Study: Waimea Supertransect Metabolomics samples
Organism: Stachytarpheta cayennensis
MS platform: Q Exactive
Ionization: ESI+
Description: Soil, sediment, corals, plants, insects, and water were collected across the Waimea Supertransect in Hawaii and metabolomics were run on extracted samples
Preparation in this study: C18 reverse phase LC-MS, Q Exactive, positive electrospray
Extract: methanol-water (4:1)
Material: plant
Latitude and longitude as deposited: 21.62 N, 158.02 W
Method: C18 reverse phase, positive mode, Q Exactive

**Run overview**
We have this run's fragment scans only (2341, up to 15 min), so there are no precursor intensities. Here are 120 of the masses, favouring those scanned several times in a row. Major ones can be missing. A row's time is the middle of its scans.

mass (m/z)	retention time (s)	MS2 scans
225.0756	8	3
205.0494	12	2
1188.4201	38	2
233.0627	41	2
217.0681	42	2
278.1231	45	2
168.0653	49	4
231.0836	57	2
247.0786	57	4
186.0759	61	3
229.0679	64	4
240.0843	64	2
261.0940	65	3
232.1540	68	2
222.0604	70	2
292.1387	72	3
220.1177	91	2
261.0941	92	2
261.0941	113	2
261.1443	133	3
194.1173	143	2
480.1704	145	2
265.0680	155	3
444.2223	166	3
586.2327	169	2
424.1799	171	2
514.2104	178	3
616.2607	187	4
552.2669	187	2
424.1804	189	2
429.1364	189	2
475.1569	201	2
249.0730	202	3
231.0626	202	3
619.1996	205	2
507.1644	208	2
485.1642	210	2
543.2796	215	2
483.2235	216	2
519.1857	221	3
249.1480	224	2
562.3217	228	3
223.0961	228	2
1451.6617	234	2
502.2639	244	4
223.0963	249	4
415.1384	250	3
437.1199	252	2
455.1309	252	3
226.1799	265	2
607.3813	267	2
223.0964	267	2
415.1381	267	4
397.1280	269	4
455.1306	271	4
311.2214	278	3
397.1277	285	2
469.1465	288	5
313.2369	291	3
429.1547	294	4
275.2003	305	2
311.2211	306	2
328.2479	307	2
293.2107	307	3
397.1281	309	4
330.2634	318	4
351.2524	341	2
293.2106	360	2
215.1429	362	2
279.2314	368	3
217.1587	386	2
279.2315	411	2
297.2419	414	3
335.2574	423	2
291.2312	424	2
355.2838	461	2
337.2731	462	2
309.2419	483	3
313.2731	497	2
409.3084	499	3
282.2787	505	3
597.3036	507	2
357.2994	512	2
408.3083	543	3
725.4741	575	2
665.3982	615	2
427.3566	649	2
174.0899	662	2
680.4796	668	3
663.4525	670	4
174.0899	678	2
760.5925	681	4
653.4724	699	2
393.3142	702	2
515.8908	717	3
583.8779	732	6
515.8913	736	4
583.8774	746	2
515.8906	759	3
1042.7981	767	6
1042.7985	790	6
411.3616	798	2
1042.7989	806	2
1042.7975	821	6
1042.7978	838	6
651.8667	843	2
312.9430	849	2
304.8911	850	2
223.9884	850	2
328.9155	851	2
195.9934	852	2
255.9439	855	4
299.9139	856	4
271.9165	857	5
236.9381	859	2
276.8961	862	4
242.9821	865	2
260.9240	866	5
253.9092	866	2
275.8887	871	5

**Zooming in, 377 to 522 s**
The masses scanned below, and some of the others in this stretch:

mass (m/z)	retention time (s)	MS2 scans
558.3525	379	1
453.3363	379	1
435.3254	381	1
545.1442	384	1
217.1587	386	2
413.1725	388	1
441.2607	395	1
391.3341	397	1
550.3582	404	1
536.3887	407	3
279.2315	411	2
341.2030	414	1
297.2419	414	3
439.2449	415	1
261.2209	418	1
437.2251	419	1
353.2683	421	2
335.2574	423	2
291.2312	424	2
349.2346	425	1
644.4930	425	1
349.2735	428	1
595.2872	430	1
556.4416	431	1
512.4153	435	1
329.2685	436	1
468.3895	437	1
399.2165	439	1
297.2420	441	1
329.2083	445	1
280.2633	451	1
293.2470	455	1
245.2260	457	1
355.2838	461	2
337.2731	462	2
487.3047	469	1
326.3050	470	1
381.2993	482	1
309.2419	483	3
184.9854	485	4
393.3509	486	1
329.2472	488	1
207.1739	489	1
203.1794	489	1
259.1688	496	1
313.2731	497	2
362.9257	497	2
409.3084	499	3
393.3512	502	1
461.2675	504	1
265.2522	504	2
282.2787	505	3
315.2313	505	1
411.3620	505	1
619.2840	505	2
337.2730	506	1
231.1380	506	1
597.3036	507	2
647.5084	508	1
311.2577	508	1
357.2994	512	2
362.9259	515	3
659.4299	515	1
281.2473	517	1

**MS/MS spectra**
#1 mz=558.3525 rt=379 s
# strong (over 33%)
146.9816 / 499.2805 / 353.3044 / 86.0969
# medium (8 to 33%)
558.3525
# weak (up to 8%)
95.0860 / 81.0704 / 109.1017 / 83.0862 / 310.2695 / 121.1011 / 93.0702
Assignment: Likely formula C27H54NO7P ([M+Na]+, ion C27H54NNaO7P+). Class: Glycerophospholipids.
Annotated peaks: 558.3525 precursor | 499.2805 C24H45NaO7P+ loss of C3H9N | 353.3044 C22H41O3+ | 146.9816 C2H5NaO4P+ | 121.1011 C9H13+ | 109.1017 C8H13+ | 95.0860 C7H11+ | 93.0702 C7H9+ | 86.0969 C5H12N+ | 83.0862 C6H11+ | 81.0704 C6H9+

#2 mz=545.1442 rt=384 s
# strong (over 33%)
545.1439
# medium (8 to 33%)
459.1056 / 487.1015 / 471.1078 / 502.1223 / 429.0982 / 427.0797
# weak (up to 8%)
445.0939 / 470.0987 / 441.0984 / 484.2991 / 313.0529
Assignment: Likely formula C30H24O10 ([M+H]+, ion C30H25O10+).

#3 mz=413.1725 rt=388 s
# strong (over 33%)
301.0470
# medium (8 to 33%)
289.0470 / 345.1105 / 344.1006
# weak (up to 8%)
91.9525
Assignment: Precursor loses C5H8 to 345.1105. Candidate ion formulas, none certain: C20H30O7P+ 0.40. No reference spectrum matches.

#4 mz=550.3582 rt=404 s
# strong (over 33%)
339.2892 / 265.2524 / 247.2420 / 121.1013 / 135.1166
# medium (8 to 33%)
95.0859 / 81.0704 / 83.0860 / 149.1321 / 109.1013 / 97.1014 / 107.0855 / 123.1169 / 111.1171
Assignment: Likely formula C27H48O10 ([M+NH4]+, ion C27H52NO10+).
Chance of each structure for C27H48O10 [M+NH4]+: CCCCCCCCC=CCCCCCCCC(=O)OCC(O)COC1OC(C(=O)O)C(O)C(O)C1O (in silico): 0.06 | CCCCCCCCC=CCCCCCCCC(=O)OCC(CO)OC1OC(C(=O)O)C(O)C(O)C1O (in silico): 0.06 | something else: 0.88
Annotated peaks: 339.2892 C21H39O3+ | 265.2524 C18H33O+ | 247.2420 C18H31+ | 149.1321 C11H17+ | 135.1166 C10H15+ | 123.1169 C9H15+ | 121.1013 C9H13+ | 111.1171 C8H15+ | 109.1013 C8H13+ | 107.0855 C8H11+ | 97.1014 C7H13+ | 95.0859 C7H11+ | 83.0860 C6H11+ | 81.0704 C6H9+

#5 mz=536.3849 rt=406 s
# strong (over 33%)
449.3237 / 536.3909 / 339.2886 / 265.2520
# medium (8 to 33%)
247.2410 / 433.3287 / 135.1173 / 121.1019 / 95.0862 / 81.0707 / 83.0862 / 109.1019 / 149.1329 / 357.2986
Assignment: Small ions: 149.1329 C11H17+, 135.1173 C10H15+, 95.0862 C7H11+. Formula: undetermined. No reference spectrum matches.

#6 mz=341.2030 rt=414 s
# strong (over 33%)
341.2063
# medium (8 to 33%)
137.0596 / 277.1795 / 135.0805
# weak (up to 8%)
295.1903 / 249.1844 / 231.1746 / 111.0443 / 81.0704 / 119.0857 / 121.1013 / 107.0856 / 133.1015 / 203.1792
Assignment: Small ions: 135.0805 C9H11O+, 133.1015 C10H13+, 121.1013 C9H13+, 119.0857 C9H11+, 111.0443 C6H7O2+, 107.0856 C8H11+, 81.0704 C6H9+. Formula: undetermined. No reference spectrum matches.

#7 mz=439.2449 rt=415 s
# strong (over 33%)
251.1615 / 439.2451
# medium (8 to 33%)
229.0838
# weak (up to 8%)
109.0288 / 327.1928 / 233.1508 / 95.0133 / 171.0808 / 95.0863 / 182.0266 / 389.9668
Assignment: Candidate ion formulas, none certain: C25H36NaO5+ 0.62. The first would be C25H36O5 as [M+Na]+. Assuming C25H36NaO5+: assigned ions: 327.1928 C19H28NaO3+, 251.1615 C13H24NaO3+, 233.1508 C13H22NaO2+, 229.0838 C12H14NaO3+, 171.0808 C12H11O+, 109.0288 C6H5O2+, 95.0863 C7H11+, 95.0133 C5H3O2+. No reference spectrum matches.

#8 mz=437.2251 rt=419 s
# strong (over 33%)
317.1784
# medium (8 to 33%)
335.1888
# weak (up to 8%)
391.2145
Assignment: Candidate ion formulas, none certain: C26H33N2O2S+ 0.59. The first would be C26H32N2O2S as [M+H]+. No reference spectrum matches.

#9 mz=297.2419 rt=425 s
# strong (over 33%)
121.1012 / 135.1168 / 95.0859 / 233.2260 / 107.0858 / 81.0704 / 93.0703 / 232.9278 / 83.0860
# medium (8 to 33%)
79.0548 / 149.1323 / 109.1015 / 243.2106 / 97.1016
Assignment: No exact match. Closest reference: 8-hydroxy-8-(3-octyloxiran-2-yl)octanoic acid, CCCCCCCCC1OC1C(O)CCCCCCC(=O)O ([M+H]+ 315.2530), shifted by -18.0106 (-H2O). Ion formula C18H33O3+. The scaffold is a hypothesis.
Annotated peaks: 243.2106 C18H27+ loss of 3 H2O | 233.2260 C17H29+ loss of CH2O2 + H2O | 149.1323 C11H17+ | 135.1168 C10H15+ | 121.1012 C9H13+ | 109.1015 C8H13+ | 107.0858 C8H11+ | 97.1016 C7H13+ | 95.0859 C7H11+ | 93.0703 C7H9+ | 83.0860 C6H11+ | 81.0704 C6H9+ | 79.0548 C6H7+

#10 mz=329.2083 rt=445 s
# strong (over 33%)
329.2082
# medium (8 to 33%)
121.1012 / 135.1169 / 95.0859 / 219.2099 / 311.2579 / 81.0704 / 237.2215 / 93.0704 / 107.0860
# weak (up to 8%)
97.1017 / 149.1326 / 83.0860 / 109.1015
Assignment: The ion is C19H30NaO3+. This ion alone may not settle the call.
Annotated peaks: 329.2082 precursor | 237.2215 C16H29O+ loss of C3HNaO2 | 149.1326 C11H17+ | 135.1169 C10H15+ | 121.1012 C9H13+ | 109.1015 C8H13+ | 107.0860 C8H11+ | 97.1017 C7H13+ | 95.0859 C7H11+ | 93.0704 C7H9+ | 83.0860 C6H11+ | 81.0704 C6H9+

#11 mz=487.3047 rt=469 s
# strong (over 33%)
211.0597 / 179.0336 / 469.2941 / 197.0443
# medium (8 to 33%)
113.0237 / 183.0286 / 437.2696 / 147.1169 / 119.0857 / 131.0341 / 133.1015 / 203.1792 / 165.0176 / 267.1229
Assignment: The ion is C29H43O6+.
Annotated peaks: 469.2941 C29H41O5+ loss of H2O | 437.2696 C28H37O4+ | 267.1229 C14H19O5+ | 211.0597 C10H11O5+ | 203.1792 C15H23+ | 197.0443 C9H9O5+ | 183.0286 C8H7O5+ | 179.0336 C9H7O4+ | 165.0176 C8H5O4+ | 147.1169 C11H15+ | 133.1015 C10H13+ | 131.0341 C5H7O4+ | 119.0857 C9H11+ | 113.0237 C5H5O3+

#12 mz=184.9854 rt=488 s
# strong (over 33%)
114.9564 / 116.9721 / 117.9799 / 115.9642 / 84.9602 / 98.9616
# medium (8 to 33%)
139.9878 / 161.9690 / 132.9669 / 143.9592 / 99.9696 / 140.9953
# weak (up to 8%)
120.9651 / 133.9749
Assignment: Reads as inorganic or metal-containing ion.

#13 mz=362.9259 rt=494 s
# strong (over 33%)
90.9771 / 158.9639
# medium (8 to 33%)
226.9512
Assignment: Reads as salt cluster ion.

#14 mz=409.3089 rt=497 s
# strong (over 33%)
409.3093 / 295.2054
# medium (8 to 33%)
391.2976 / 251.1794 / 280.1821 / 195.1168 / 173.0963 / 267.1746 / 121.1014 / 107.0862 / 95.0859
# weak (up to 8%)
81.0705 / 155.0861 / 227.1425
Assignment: Best ion formula, uncertain: C28H41O2+. This scan alone may not settle the call.
Annotated peaks: 409.3093 precursor | 295.2054 C21H27O+ | 280.1821 C20H24O+• | 267.1746 C19H23O+ | 251.1794 C19H23+ | 227.1425 C16H19O+ | 195.1168 C15H15+ | 173.0963 C12H13O+ | 155.0861 C12H11+ | 121.1014 C9H13+ | 107.0862 C8H11+ | 95.0859 C7H11+ | 81.0705 C6H9+

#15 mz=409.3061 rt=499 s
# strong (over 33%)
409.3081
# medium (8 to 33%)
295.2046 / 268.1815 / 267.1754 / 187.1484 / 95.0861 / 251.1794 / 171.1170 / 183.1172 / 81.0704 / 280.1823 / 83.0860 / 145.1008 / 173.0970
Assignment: Small ions: 171.1170 C13H15+, 95.0861 C7H11+, 83.0860 C6H11+, 81.0704 C6H9+. Formula: undetermined. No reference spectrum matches.

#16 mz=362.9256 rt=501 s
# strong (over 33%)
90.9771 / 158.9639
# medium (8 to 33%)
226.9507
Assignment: Reads as salt cluster ion.

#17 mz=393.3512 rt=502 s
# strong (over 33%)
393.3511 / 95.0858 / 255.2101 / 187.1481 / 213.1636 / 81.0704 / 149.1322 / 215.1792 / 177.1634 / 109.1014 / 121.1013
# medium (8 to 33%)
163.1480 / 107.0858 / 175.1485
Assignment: Best ion formula, uncertain: C29H45+.
Annotated peaks: 393.3511 precursor | 255.2101 C19H27+ | 215.1792 C16H23+ | 213.1636 C16H21+ | 187.1481 C14H19+ | 177.1634 C13H21+ | 175.1485 C13H19+ | 163.1480 C12H19+ | 149.1322 C11H17+ | 121.1013 C9H13+ | 109.1014 C8H13+ | 107.0858 C8H11+ | 95.0858 C7H11+ | 81.0704 C6H9+

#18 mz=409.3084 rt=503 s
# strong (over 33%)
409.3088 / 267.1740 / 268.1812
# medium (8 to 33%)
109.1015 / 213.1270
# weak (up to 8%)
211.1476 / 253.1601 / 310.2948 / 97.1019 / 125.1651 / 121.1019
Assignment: Best ion formula, uncertain: C28H41O2+. This scan alone may not settle the call.
Chance of each structure for C28H40O2 [M+H]+: CC1CC(=O)CC2(C)C1CCC1(C)C2CC=C2C3=C(CCC(C)(C)C3=O)CCC21C: 0.26 | CC1(C)CC(=O)C2=C(C1)C1=CCC3C(C)(CCC4C(C)(C)C(=O)CCC43C)C1CC2: 0.15 | O=C1C2CCCCC2C(=C2C3CCCCC3C(=O)C3CCCCC23)C2CCCCC12: 0.07 | something else: 0.52
Annotated peaks: 409.3088 precursor | 267.1740 C19H23O+ | 213.1270 C15H17O+ | 211.1476 C16H19+ | 121.1019 C9H13+ | 109.1015 C8H13+ | 97.1019 C7H13+

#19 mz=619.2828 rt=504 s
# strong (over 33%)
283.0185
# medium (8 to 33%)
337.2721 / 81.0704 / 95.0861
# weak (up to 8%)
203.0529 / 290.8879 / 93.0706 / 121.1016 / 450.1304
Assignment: Probably LPI 18:2, C27H49O12P, as [M+Na]+.
Annotated peaks: 337.2721 C19H38NaO3+ | 283.0185 C6H13NaO9P+ | 203.0529 C6H12NaO6+ | 121.1016 C9H13+ | 95.0861 C7H11+ | 93.0706 C7H9+ | 81.0704 C6H9+

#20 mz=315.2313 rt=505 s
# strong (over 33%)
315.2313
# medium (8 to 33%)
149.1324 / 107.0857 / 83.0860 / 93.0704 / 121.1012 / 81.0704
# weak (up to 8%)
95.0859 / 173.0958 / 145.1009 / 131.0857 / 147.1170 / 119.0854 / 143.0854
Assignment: The ion is C21H31O2+.
Annotated peaks: 315.2313 precursor | 173.0958 C12H13O+ | 149.1324 C11H17+ | 147.1170 C11H15+ | 145.1009 C11H13+ | 143.0854 C11H11+ | 131.0857 C10H11+ | 121.1012 C9H13+ | 119.0854 C9H11+ | 107.0857 C8H11+ | 95.0859 C7H11+ | 93.0704 C7H9+ | 83.0860 C6H11+ | 81.0704 C6H9+

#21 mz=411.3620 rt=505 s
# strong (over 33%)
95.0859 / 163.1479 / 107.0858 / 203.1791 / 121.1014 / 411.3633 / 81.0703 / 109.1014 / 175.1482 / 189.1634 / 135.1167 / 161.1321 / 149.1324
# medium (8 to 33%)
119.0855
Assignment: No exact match. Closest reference: Katonic acid methyl ester, COC(=O)C1(C)CCC2(C)CCC3(C)C(=CCC4C5(C)CCC(O)C(C)(C)C5CCC43C)C2C1 ([M+H-H2O]+ 453.3727), shifted by -42.0106 (-C2H2O). That gives C29H47O+. The scaffold is a hypothesis.
Annotated peaks: 411.3633 precursor | 203.1791 C15H23+ | 189.1634 C14H21+ | 175.1482 C13H19+ | 163.1479 C12H19+ | 161.1321 C12H17+ | 149.1324 C11H17+ | 135.1167 C10H15+ | 121.1014 C9H13+ | 119.0855 C9H11+ | 109.1014 C8H13+ | 107.0858 C8H11+ | 95.0859 C7H11+ | 81.0703 C6H9+

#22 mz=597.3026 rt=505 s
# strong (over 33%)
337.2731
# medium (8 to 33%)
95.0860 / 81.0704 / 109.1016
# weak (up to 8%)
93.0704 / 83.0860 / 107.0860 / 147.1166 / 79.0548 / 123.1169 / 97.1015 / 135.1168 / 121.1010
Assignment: Elutes with scan 19, and together they fit one molecule, C27H49O12P, as [M+Na]+ there and [M+H]+ here. Tentatively the lipid LPI 18:2 (C27H49O12P, [M+H]+).
Annotated peaks: 337.2731 C21H37O3+ | 147.1166 C11H15+ | 135.1168 C10H15+ | 123.1169 C9H15+ | 121.1010 C9H13+ | 109.1016 C8H13+ | 107.0860 C8H11+ | 97.1015 C7H13+ | 95.0860 C7H11+ | 93.0704 C7H9+ | 83.0860 C6H11+ | 81.0704 C6H9+ | 79.0548 C6H7+

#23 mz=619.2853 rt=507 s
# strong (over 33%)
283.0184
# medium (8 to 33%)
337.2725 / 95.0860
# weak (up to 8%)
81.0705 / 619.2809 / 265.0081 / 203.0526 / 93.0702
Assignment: Lipid LPI 18:2 (C27H49O12P, [M+Na]+); chains and positions are not fixed.
Annotated peaks: 619.2809 precursor | 337.2725 C19H38NaO3+ | 283.0184 C6H13NaO9P+ | 265.0081 C6H11NaO8P+ | 203.0526 C6H12NaO6+ | 95.0860 C7H11+ | 93.0702 C7H9+ | 81.0705 C6H9+

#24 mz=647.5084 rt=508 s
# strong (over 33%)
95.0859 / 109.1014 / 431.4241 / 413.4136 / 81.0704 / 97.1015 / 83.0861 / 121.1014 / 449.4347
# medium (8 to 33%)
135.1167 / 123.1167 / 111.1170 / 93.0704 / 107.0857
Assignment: Likely formula C36H70O9 ([M+H]+, ion C36H71O9+).
Chance of each structure for C36H70O9 [M+H]+: CC(O)CC(O)CCCCCCCCCCCCCCCCCCCCCCCC(=O)CCOC1OC(CO)C(O)C(O)C1O: 0.11 | something else: 0.89
Annotated peaks: 449.4347 C30H57O2+ | 135.1167 C10H15+ | 123.1167 C9H15+ | 121.1014 C9H13+ | 111.1170 C8H15+ | 109.1014 C8H13+ | 107.0857 C8H11+ | 97.1015 C7H13+ | 95.0859 C7H11+ | 93.0704 C7H9+ | 83.0861 C6H11+ | 81.0704 C6H9+

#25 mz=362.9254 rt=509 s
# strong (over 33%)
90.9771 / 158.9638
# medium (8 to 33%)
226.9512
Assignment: Reads as salt cluster ion.

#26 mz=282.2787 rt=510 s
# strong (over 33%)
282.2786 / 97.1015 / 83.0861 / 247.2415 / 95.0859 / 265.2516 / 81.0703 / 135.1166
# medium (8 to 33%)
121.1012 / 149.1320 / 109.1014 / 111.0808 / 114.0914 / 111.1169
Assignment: Tentatively the lipid FA 18:1 amide (C18H35NO, [M+H]+).
Annotated peaks: 282.2786 precursor | 247.2415 C18H31+ loss of H2O + NH3 | 149.1320 C11H17+ | 135.1166 C10H15+ | 121.1012 C9H13+ | 114.0914 C6H12NO+ | 111.1169 C8H15+ | 111.0808 C7H11O+ | 109.1014 C8H13+ | 97.1015 C7H13+ | 95.0859 C7H11+ | 83.0861 C6H11+ | 81.0703 C6H9+

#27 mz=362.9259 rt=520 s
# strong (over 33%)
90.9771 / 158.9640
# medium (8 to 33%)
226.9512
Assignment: Reads as salt cluster ion.

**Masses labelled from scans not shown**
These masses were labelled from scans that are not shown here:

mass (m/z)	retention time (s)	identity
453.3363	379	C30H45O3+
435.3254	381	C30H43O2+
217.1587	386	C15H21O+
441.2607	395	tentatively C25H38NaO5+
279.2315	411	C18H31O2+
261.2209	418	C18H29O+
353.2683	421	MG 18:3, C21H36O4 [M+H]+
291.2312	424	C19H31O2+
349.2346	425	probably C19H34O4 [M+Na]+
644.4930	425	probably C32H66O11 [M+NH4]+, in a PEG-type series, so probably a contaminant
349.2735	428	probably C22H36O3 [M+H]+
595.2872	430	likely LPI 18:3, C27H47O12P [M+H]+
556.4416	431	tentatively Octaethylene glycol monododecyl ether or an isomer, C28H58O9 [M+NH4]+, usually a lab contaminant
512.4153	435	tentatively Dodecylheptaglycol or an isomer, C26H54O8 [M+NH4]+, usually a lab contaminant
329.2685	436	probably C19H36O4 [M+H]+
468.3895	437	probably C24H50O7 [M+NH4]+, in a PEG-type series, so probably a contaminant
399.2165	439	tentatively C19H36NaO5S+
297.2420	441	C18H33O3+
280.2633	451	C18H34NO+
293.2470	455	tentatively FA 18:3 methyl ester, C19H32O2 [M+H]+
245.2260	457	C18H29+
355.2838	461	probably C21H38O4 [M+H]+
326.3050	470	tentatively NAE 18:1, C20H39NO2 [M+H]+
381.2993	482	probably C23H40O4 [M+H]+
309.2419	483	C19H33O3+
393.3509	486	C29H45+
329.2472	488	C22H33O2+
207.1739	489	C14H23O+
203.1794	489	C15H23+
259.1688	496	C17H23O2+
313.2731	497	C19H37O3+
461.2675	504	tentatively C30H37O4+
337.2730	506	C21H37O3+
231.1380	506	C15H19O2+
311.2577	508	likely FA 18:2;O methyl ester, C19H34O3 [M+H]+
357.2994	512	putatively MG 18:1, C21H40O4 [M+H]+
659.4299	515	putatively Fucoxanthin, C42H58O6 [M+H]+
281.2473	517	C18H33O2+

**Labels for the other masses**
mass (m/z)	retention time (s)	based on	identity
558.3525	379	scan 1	probably C27H54NO7P [M+Na]+
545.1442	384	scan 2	probably C30H24O10 [M+H]+
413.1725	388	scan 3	unassigned
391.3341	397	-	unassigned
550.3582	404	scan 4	probably C27H48O10 [M+NH4]+
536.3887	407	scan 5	unassigned
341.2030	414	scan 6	unassigned
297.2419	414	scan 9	C18H33O3+
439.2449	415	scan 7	unassigned
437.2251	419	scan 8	unassigned
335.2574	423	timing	probably [M+H-H2O]+ of the molecule that gives 353.2683 (MG 18:3)
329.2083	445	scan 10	probably C19H30NaO3+
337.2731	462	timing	probably [M+H-H2O]+ of the molecule that gives 355.2838 (C21H38O4)
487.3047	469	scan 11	C29H43O6+
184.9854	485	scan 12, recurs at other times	probably an inorganic or metal-containing ion (perhaps background, or a peak's tail)
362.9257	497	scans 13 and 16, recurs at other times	probably a salt cluster ion (perhaps background, or a peak's tail)
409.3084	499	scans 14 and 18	tentatively C28H41O2+
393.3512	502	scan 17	tentatively C29H45+
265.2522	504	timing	probably [M+H-NH3]+ of the molecule that gives 282.2787 (tentatively FA 18:1 amide), usually a lab contaminant
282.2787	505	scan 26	tentatively FA 18:1 amide, C18H35NO [M+H]+, usually a lab contaminant
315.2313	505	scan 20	C21H31O2+
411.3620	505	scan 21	C29H47O+
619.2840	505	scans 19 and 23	likely LPI 18:2, C27H49O12P [M+Na]+
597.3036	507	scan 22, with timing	probably [M+H]+ of the molecule that gives 619.2840 (likely LPI 18:2)
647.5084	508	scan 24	probably C36H70O9 [M+H]+
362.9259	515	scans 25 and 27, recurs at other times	probably a salt cluster ion (perhaps background, or a peak's tail)

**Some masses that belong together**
- At 421 s, 2 masses probably come from one molecule, MG 18:3 (C21H36O4): 353.2683 [M+H]+ and 335.2574 [M+H-H2O]+.
- At 461 s, 2 masses probably come from one molecule, C21H38O4: 355.2838 [M+H]+ and 337.2731 [M+H-H2O]+.
- At 505 s, 2 masses probably come from one molecule, tentatively FA 18:1 amide (C18H35NO), usually a lab contaminant: 282.2787 [M+H]+ and 265.2522 [M+H-NH3]+.
- At 505 s, 2 masses probably come from one molecule, likely LPI 18:2 (C27H49O12P): 619.2840 [M+Na]+ and 597.3036 [M+H]+.